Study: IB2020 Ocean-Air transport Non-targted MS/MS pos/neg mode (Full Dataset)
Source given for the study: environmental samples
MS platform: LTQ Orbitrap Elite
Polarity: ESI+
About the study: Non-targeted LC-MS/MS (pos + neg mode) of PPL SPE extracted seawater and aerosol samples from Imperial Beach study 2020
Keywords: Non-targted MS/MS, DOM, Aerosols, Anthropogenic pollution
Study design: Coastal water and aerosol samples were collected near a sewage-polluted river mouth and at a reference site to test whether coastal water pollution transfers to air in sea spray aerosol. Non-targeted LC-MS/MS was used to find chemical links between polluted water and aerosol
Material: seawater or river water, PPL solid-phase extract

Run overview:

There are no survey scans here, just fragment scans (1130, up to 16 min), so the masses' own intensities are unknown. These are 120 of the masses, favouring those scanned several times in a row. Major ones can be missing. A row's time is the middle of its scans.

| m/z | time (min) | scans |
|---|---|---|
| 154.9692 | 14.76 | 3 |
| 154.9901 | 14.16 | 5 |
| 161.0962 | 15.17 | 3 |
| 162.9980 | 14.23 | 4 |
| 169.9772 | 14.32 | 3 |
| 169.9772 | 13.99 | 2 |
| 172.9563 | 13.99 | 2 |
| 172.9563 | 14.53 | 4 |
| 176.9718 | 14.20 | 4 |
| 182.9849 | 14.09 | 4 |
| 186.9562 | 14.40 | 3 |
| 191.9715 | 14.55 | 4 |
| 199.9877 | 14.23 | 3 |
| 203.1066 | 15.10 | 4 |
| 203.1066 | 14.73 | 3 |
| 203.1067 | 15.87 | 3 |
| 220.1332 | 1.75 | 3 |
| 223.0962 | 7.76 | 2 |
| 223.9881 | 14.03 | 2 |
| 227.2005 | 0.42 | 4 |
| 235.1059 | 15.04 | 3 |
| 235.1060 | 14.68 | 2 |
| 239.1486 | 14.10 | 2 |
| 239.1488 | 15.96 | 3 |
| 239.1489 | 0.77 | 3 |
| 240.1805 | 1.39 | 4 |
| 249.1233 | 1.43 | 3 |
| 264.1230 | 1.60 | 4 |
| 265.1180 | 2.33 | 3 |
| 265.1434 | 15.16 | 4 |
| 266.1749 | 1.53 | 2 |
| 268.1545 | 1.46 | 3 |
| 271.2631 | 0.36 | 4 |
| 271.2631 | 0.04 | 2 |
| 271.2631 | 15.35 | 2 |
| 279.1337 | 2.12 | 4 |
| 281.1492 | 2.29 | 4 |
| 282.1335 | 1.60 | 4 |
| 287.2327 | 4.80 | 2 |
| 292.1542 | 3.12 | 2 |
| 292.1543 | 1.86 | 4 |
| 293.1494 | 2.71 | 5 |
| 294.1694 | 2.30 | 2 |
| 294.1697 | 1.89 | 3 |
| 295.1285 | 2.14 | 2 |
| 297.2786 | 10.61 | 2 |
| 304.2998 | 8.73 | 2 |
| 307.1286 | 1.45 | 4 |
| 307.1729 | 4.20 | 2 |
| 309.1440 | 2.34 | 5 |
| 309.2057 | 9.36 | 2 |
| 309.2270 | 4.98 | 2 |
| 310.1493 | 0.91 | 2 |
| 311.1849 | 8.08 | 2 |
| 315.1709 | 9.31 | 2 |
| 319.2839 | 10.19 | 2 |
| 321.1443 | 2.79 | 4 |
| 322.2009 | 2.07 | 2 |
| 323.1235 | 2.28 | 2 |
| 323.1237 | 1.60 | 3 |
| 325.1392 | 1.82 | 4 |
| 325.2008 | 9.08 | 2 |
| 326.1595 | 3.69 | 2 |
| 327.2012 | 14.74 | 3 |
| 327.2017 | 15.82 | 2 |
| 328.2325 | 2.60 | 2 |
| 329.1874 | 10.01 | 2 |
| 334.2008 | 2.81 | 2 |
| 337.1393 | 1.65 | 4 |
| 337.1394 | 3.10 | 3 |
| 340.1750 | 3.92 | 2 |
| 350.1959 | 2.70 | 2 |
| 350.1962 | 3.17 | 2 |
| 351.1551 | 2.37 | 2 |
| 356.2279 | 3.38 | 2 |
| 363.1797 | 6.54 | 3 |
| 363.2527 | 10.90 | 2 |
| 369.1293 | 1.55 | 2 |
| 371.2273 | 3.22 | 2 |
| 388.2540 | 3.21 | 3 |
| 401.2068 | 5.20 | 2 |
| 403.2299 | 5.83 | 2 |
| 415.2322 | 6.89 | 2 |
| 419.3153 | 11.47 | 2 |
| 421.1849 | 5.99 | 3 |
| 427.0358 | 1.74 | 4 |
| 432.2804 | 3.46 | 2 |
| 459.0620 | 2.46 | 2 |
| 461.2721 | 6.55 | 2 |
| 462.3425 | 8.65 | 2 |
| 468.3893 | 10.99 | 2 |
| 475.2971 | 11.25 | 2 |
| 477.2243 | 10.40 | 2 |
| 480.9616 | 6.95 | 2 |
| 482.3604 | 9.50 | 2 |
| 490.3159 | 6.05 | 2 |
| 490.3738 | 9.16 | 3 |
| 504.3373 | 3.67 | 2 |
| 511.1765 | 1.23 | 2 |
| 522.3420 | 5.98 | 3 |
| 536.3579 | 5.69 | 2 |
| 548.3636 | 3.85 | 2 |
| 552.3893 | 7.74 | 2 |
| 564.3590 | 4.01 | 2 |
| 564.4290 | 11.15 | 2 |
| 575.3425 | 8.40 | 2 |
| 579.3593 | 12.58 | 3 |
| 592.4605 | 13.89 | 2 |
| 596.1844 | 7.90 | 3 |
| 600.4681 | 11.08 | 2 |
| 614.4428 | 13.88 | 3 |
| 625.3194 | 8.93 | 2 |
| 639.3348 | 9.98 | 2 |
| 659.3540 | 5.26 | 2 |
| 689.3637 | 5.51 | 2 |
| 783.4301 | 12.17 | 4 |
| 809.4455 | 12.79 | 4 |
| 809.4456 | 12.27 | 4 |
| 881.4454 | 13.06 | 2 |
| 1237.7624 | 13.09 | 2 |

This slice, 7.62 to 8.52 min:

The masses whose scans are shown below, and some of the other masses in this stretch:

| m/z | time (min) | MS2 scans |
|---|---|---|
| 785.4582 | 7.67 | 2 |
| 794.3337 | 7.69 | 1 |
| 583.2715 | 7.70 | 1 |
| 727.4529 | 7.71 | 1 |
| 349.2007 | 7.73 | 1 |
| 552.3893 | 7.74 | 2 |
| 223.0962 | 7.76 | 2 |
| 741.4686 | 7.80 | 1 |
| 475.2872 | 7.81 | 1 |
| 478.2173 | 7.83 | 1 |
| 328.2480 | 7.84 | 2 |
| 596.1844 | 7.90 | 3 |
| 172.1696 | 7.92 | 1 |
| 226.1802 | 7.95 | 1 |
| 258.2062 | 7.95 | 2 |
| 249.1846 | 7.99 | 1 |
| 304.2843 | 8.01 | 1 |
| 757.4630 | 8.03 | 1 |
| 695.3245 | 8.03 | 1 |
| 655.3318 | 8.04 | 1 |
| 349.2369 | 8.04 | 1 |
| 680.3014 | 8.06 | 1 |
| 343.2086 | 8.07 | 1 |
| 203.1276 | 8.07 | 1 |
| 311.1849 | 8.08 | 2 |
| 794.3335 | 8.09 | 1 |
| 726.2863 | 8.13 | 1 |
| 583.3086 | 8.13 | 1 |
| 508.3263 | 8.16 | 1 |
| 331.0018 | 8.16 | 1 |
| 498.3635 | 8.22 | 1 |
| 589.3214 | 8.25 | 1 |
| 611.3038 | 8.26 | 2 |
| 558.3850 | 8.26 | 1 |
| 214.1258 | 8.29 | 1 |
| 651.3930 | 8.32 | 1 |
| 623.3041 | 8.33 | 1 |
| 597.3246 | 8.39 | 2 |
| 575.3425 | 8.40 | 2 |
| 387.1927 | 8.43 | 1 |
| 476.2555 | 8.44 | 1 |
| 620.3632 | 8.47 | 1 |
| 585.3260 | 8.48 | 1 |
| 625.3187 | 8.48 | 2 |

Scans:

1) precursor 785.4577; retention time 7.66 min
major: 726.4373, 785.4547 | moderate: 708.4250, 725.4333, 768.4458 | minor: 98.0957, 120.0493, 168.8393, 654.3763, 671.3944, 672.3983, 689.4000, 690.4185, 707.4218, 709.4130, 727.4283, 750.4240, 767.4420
Losses from the precursor: H2O to 767.4420, C2H4O2 to 725.4333.

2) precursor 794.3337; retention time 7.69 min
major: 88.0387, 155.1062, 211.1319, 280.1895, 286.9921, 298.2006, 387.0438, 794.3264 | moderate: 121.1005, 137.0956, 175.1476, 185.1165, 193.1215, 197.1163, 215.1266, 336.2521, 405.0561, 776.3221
By mass alone: 155.1062 C9H15O2+, 137.0956 C9H13O+, 121.1005 C9H13+, 88.0387 C3H6NO2+.

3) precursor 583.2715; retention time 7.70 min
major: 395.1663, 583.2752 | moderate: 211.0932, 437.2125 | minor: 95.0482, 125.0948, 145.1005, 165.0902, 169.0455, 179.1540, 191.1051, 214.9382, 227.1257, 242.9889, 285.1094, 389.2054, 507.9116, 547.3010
Losses from the precursor: C6H10O4 to 437.2125. By mass alone: 145.1005 C11H13+.

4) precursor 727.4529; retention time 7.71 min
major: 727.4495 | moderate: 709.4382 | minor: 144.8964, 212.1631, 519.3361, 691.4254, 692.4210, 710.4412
Ion C41H63N2O9+, likely [M+H]+ of C41H62N2O9; structure open. Estimated probability 0.76.
Peaks: 727.4495 C41H63N2O9+ precursor; 709.4382 C41H61N2O8+ loss of H2O; 212.1631 C12H22NO2+

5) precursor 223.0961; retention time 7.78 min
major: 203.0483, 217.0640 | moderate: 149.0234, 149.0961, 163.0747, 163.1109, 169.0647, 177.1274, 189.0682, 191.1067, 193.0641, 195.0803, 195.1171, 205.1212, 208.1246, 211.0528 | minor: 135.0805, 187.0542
The ion is C12H15O4+. This scan alone may not settle the call.

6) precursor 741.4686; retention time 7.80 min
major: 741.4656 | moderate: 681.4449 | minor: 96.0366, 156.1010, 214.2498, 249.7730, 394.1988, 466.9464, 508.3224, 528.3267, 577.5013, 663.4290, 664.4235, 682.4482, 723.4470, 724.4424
Tentative composition C45H66NaO7+. This scan alone may not settle the call. Estimated probability 0.72.
Peaks: 741.4656 C45H66NaO7+ precursor; 681.4449 C43H62NaO5+ loss of C2H4O2

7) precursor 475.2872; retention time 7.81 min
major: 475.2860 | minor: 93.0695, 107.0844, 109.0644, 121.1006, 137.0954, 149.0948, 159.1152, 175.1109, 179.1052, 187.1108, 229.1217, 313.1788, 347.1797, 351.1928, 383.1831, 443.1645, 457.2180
Tentative composition C28H43O4S+. Estimated probability 0.55. Class: Steroids and steroid derivatives.
Structure candidates for C28H42O4S [M+H]+, most likely first: Lunacalcipol, C=C1C(=CC=C2CCCC3(C)C(C(C)CC=CS(=O)(=O)C(C)(C)C)=CCC23)CC(O)CC1O (49%); none of these (51%)
Peaks: 475.2860 C28H43O4S+ precursor; 313.1788 C20H25O3+; 229.1217 C15H17O2+; 187.1108 C13H15O+; 179.1052 C11H15O2+; 175.1109 C12H15O+; 159.1152 C12H15+; 149.0948 C10H13O+; 137.0954 C9H13O+; 121.1006 C9H13+; 109.0644 C7H9O+; 107.0844 C8H11+; 93.0695 C7H9+

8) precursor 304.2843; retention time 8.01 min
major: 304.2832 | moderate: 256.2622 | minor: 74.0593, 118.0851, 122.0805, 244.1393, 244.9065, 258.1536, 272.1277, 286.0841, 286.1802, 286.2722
[M+H]+ of C17H37NO3; a weak lead is N,N-bis(2-hydroxyethyl)tridecan-1-amine oxide, CCCCCCCCCCCCC[N+]([O-])(CCO)CCO or something close to it. Estimated probability 0.65. Class: Organonitrogen compounds.
Peaks: 304.2832 C17H38NO3+ precursor; 286.2722 C17H36NO2+ loss of H2O; 256.2622 C16H34NO+ loss of CH4O2; 122.0805 C4H12NO3+; 118.0851 C5H12NO2+; 74.0593 C3H8NO+

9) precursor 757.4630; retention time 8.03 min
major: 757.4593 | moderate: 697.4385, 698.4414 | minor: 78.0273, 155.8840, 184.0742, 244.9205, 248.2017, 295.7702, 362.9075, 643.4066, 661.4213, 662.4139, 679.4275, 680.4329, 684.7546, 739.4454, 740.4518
Tentative composition C42H65N2O10+. This scan alone may not settle the call. Estimated probability 0.86.
Peaks: 757.4593 C42H65N2O10+ precursor; 697.4385 C40H61N2O8+ loss of C2H4O2; 680.4329 C37H62NO10+ loss of C5H3N; 679.4275 C40H59N2O7+ loss of C2H6O3

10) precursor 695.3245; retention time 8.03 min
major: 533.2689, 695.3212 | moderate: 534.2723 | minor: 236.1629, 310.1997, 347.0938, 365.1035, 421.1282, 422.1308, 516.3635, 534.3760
Tentative composition C33H52NaO14+. This scan alone may not settle the call. Estimated probability 0.69.
Peaks: 695.3212 C33H52NaO14+ precursor; 533.2689 C27H42NaO9+; 421.1282 C15H26NaO12+; 365.1035 C12H22NaO11+; 347.0938 C12H20NaO10+

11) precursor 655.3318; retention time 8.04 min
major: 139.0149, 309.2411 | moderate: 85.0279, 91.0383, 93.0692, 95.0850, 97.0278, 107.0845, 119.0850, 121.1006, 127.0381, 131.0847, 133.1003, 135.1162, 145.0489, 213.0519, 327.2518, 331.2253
Tentative composition C33H51O13+.
Peaks: 331.2253 C21H31O3+; 327.2518 C19H35O4+; 309.2411 C19H33O3+; 145.0489 C6H9O4+; 135.1162 C10H15+; 133.1003 C10H13+; 131.0847 C10H11+; 127.0381 C6H7O3+; 121.1006 C9H13+; 119.0850 C9H11+; 107.0845 C8H11+; 97.0278 C5H5O2+; 95.0850 C7H11+; 93.0692 C7H9+; 91.0383 C3H7O3+; 85.0279 C4H5O2+

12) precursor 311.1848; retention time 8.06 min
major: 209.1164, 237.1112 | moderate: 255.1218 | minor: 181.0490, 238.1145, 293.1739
Ion C17H27O5+, likely [M+H]+ of C17H26O5; structure open. Estimated probability 0.83.
Peaks: 255.1218 C13H19O5+ loss of C4H8; 237.1112 C13H17O4+ loss of C4H10O; 209.1164 C12H17O3+

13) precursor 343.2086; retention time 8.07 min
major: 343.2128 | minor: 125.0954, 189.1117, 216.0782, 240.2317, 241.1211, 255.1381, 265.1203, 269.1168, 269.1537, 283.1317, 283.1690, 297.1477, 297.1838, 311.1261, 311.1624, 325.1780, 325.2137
Reads as calcium adduct ion (CaC16H35N2OS+). Estimated probability 0.68.

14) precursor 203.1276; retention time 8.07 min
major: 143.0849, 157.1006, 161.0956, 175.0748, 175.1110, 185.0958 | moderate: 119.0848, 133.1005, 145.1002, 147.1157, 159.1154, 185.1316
The ion is C10H19O4+. Possibly formed in the source.

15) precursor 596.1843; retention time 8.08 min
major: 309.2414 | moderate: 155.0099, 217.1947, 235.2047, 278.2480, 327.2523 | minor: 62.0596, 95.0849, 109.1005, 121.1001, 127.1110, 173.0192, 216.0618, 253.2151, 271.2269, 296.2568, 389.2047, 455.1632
By mass alone: 127.1110 C8H15O+, 62.0596 C2H8NO+.

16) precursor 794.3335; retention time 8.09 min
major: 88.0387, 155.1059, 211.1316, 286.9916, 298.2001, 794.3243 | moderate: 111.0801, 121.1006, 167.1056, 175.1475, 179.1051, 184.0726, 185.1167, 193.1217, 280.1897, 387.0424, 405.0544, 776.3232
By mass alone: 155.1059 C9H15O2+, 121.1006 C9H13+, 111.0801 C7H11O+, 88.0387 C3H6NO2+.

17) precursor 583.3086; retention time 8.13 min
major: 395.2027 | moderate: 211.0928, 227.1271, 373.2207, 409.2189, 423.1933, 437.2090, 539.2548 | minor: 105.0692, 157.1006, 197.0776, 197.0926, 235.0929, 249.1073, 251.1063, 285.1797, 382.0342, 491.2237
Tentative composition C28H48NaO11+.
Peaks: 395.2027 C19H32NaO7+; 373.2207 C19H33O7+; 251.1063 C17H15O2+; 235.0929 C11H16NaO4+; 227.1271 C12H19O4+; 211.0928 C9H16NaO4+; 197.0926 C12H14NaO+; 197.0776 C8H14NaO4+; 157.1006 C12H13+; 105.0692 C8H9+

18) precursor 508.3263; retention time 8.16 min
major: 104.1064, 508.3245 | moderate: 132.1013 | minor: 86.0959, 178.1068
[M+H]+ of C28H45NO7; probably CCC=CCC=CCC=CCC=CCC=CCC(=O)OCC(O)COC(OCC[N+](C)(C)C)C(=O)[O-] or a near isomer. Estimated probability 0.71.
Peaks: 508.3245 C28H46NO7+ precursor; 178.1068 C7H16NO4+; 132.1013 C6H14NO2+; 104.1064 C5H14NO+

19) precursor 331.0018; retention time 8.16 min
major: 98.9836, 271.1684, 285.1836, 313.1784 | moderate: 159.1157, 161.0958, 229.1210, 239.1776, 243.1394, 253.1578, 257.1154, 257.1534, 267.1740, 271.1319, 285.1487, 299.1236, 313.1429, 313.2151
Not annotated.

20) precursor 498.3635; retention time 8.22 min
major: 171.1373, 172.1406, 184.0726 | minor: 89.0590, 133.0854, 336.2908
By mass alone: 171.1373 C10H19O2+, 133.0854 C6H13O3+, 89.0590 C4H9O2+.

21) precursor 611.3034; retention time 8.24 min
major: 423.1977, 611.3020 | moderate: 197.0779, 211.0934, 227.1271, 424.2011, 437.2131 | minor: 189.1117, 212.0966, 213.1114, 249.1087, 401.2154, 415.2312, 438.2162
Tentative composition C29H48NaO12+.
Peaks: 611.3020 C29H48NaO12+ precursor; 437.2131 C21H34NaO8+; 423.1977 C20H32NaO8+; 401.2154 C20H33O8+; 227.1271 C12H19O4+; 213.1114 C11H17O4+; 211.0934 C9H16NaO4+; 197.0779 C8H14NaO4+

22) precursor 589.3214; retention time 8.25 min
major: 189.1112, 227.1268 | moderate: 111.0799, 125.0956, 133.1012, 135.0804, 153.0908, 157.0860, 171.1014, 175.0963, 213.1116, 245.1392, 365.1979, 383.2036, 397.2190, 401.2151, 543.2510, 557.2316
Tentative composition C29H49O12+.
Peaks: 401.2151 C20H33O8+; 397.2190 C21H33O7+; 383.2036 C20H31O7+; 227.1268 C12H19O4+; 213.1116 C11H17O4+; 189.1112 C9H17O4+; 175.0963 C8H15O4+; 171.1014 C9H15O3+; 157.0860 C8H13O3+; 153.0908 C9H13O2+; 135.0804 C9H11O+; 133.1012 C10H13+; 125.0956 C8H13O+; 111.0799 C7H11O+

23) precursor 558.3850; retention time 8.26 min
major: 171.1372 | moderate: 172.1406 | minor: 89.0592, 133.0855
Likely CCCCCCCC(=O)OCCOCCOCCOCCOCCOCCOCCOCCOCCO (C26H52O11, [M+NH4]+). Estimated probability 0.74. Class: Fatty Acyls.
Structure candidates for C26H52O11 [M+NH4]+, most likely first: CCCCCCCC(=O)OCCOCCOCCOCCOCCOCCOCCOCCOCCO (74%); CCCCC(CC)C(=O)OCCOCCOCCOCCOCCOCCOCCOCCOCCO (5%); none of these (21%)
Peaks: 171.1372 C10H19O2+ (piece *CCOC(=O)CCCCCCC); 133.0855 C6H13O3+ (piece *CCOCCOCCO); 89.0592 C4H9O2+ (piece *CCOCCO)

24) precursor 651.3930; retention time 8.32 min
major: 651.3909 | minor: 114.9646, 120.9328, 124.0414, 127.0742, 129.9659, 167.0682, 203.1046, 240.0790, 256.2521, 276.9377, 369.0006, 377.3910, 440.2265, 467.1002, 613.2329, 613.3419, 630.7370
The ion is C30H60NaO13+. This ion alone may not settle the call.

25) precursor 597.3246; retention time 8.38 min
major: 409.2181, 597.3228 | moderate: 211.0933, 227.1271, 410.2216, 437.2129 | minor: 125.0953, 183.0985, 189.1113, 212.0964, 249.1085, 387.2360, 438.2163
Tentative composition C29H50NaO11+.
Peaks: 597.3228 C29H50NaO11+ precursor; 437.2129 C21H34NaO8+; 409.2181 C20H34NaO7+; 387.2360 C20H35O7+; 249.1085 C12H18NaO4+; 227.1271 C12H19O4+; 211.0933 C9H16NaO4+; 189.1113 C9H17O4+; 183.0985 C8H16NaO3+

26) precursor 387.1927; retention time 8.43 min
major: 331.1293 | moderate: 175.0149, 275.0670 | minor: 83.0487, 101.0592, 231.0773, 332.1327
Tentative composition C21H27N2O5+. This scan alone may not settle the call.

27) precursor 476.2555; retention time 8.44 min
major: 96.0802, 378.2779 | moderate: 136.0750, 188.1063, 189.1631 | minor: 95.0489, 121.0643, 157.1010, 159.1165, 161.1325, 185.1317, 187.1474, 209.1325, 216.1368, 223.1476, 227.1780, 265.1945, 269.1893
Losses from the precursor: H3PO4 to 378.2779. By mass alone: 136.0750 C8H10NO+, 121.0643 C8H9O+, 96.0802 C6H10N+. Formula candidates: C26H39NO5P+, score 0.28.

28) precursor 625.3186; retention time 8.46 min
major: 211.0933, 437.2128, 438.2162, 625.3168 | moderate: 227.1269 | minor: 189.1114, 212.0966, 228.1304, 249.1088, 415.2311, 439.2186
Tentative composition C30H50NaO12+.
Peaks: 625.3168 C30H50NaO12+ precursor; 437.2128 C21H34NaO8+; 415.2311 C21H35O8+; 227.1269 C12H19O4+; 211.0933 C9H16NaO4+; 189.1114 C9H17O4+

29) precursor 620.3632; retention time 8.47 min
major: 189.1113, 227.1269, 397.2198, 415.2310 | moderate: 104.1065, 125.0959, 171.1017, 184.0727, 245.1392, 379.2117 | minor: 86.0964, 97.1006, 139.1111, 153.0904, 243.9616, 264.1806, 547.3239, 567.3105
By mass alone: 153.0904 C9H13O2+, 139.1111 C9H15O+, 125.0959 C8H13O+, 104.1065 C5H14NO+, 97.1006 C7H13+, 86.0964 C5H12N+.

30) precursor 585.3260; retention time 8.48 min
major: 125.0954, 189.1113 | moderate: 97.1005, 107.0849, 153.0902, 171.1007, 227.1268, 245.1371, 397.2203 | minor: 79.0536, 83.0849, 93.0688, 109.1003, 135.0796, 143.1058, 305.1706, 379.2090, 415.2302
Tentative composition C30H49O11+.
Peaks: 415.2302 C21H35O8+; 397.2203 C21H33O7+; 379.2090 C21H31O6+; 245.1371 C12H21O5+; 227.1268 C12H19O4+; 189.1113 C9H17O4+; 171.1007 C9H15O3+; 153.0902 C9H13O2+; 143.1058 C8H15O2+; 135.0796 C9H11O+; 125.0954 C8H13O+; 107.0849 C8H11+; 97.1005 C7H13+; 83.0849 C6H11+

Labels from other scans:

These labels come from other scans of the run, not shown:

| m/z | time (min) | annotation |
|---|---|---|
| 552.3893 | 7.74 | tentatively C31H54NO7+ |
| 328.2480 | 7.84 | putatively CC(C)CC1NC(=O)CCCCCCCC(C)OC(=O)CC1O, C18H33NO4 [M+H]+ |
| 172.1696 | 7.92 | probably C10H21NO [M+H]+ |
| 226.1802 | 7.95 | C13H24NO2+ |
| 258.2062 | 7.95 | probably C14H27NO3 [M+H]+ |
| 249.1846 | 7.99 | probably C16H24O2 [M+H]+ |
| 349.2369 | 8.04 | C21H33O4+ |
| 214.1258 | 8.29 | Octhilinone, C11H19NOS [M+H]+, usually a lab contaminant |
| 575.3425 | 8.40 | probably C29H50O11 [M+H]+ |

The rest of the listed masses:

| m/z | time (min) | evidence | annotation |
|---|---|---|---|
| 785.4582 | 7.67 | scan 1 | no label |
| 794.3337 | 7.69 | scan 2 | no label |
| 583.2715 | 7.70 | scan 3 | no label |
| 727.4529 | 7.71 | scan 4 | probably C41H62N2O9 [M+H]+ |
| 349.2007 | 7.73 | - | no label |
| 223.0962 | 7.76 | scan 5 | probably C12H15O4+ |
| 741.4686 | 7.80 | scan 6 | tentatively C45H66NaO7+ |
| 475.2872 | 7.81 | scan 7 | tentatively C28H43O4S+ |
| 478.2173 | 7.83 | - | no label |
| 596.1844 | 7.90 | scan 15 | no label |
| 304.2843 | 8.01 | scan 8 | tentatively N,N-bis(2-hydroxyethyl)tridecan-1-amine oxide or an isomer, C17H37NO3 [M+H]+, usually a lab contaminant |
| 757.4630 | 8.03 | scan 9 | tentatively C42H65N2O10+ |
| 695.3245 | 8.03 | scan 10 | tentatively C33H52NaO14+ |
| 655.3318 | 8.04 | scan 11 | tentatively C33H51O13+ |
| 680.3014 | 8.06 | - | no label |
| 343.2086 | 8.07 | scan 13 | probably a calcium adduct ion |
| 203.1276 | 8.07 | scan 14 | probably C10H19O4+ |
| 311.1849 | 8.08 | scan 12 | probably C17H26O5 [M+H]+ |
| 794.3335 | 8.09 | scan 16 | no label |
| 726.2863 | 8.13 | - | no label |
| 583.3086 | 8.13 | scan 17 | tentatively C28H48NaO11+ |
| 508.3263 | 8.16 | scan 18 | likely CCC=CCC=CCC=CCC=CCC=CCC(=O)OCC(O)COC(OCC[N+](C)(C)C)C(=O)[O-] or an isomer, C28H45NO7 [M+H]+ |
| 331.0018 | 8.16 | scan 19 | no label |
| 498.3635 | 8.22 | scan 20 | no label |
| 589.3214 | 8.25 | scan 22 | tentatively C29H49O12+ |
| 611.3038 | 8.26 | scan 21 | tentatively C29H48NaO12+ |
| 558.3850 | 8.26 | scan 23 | likely CCCCCCCC(=O)OCCOCCOCCOCCOCCOCCOCCOCCOCCO, C26H52O11 [M+NH4]+, usually a lab contaminant |
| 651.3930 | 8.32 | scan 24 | probably C30H60NaO13+ |
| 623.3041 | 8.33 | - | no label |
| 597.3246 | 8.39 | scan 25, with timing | probably [M+Na]+ of the molecule that gives 575.3425 (C29H50O11) |
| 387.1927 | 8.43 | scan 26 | tentatively C21H27N2O5+ |
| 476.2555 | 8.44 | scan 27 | no label |
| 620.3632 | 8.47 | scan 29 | no label |
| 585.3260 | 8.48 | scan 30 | tentatively C30H49O11+ |
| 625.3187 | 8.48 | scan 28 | tentatively C30H50NaO12+ |

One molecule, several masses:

- At 8.40 min, 2 masses probably come from one molecule, C29H50O11: 575.3425 [M+H]+ and 597.3246 [M+Na]+.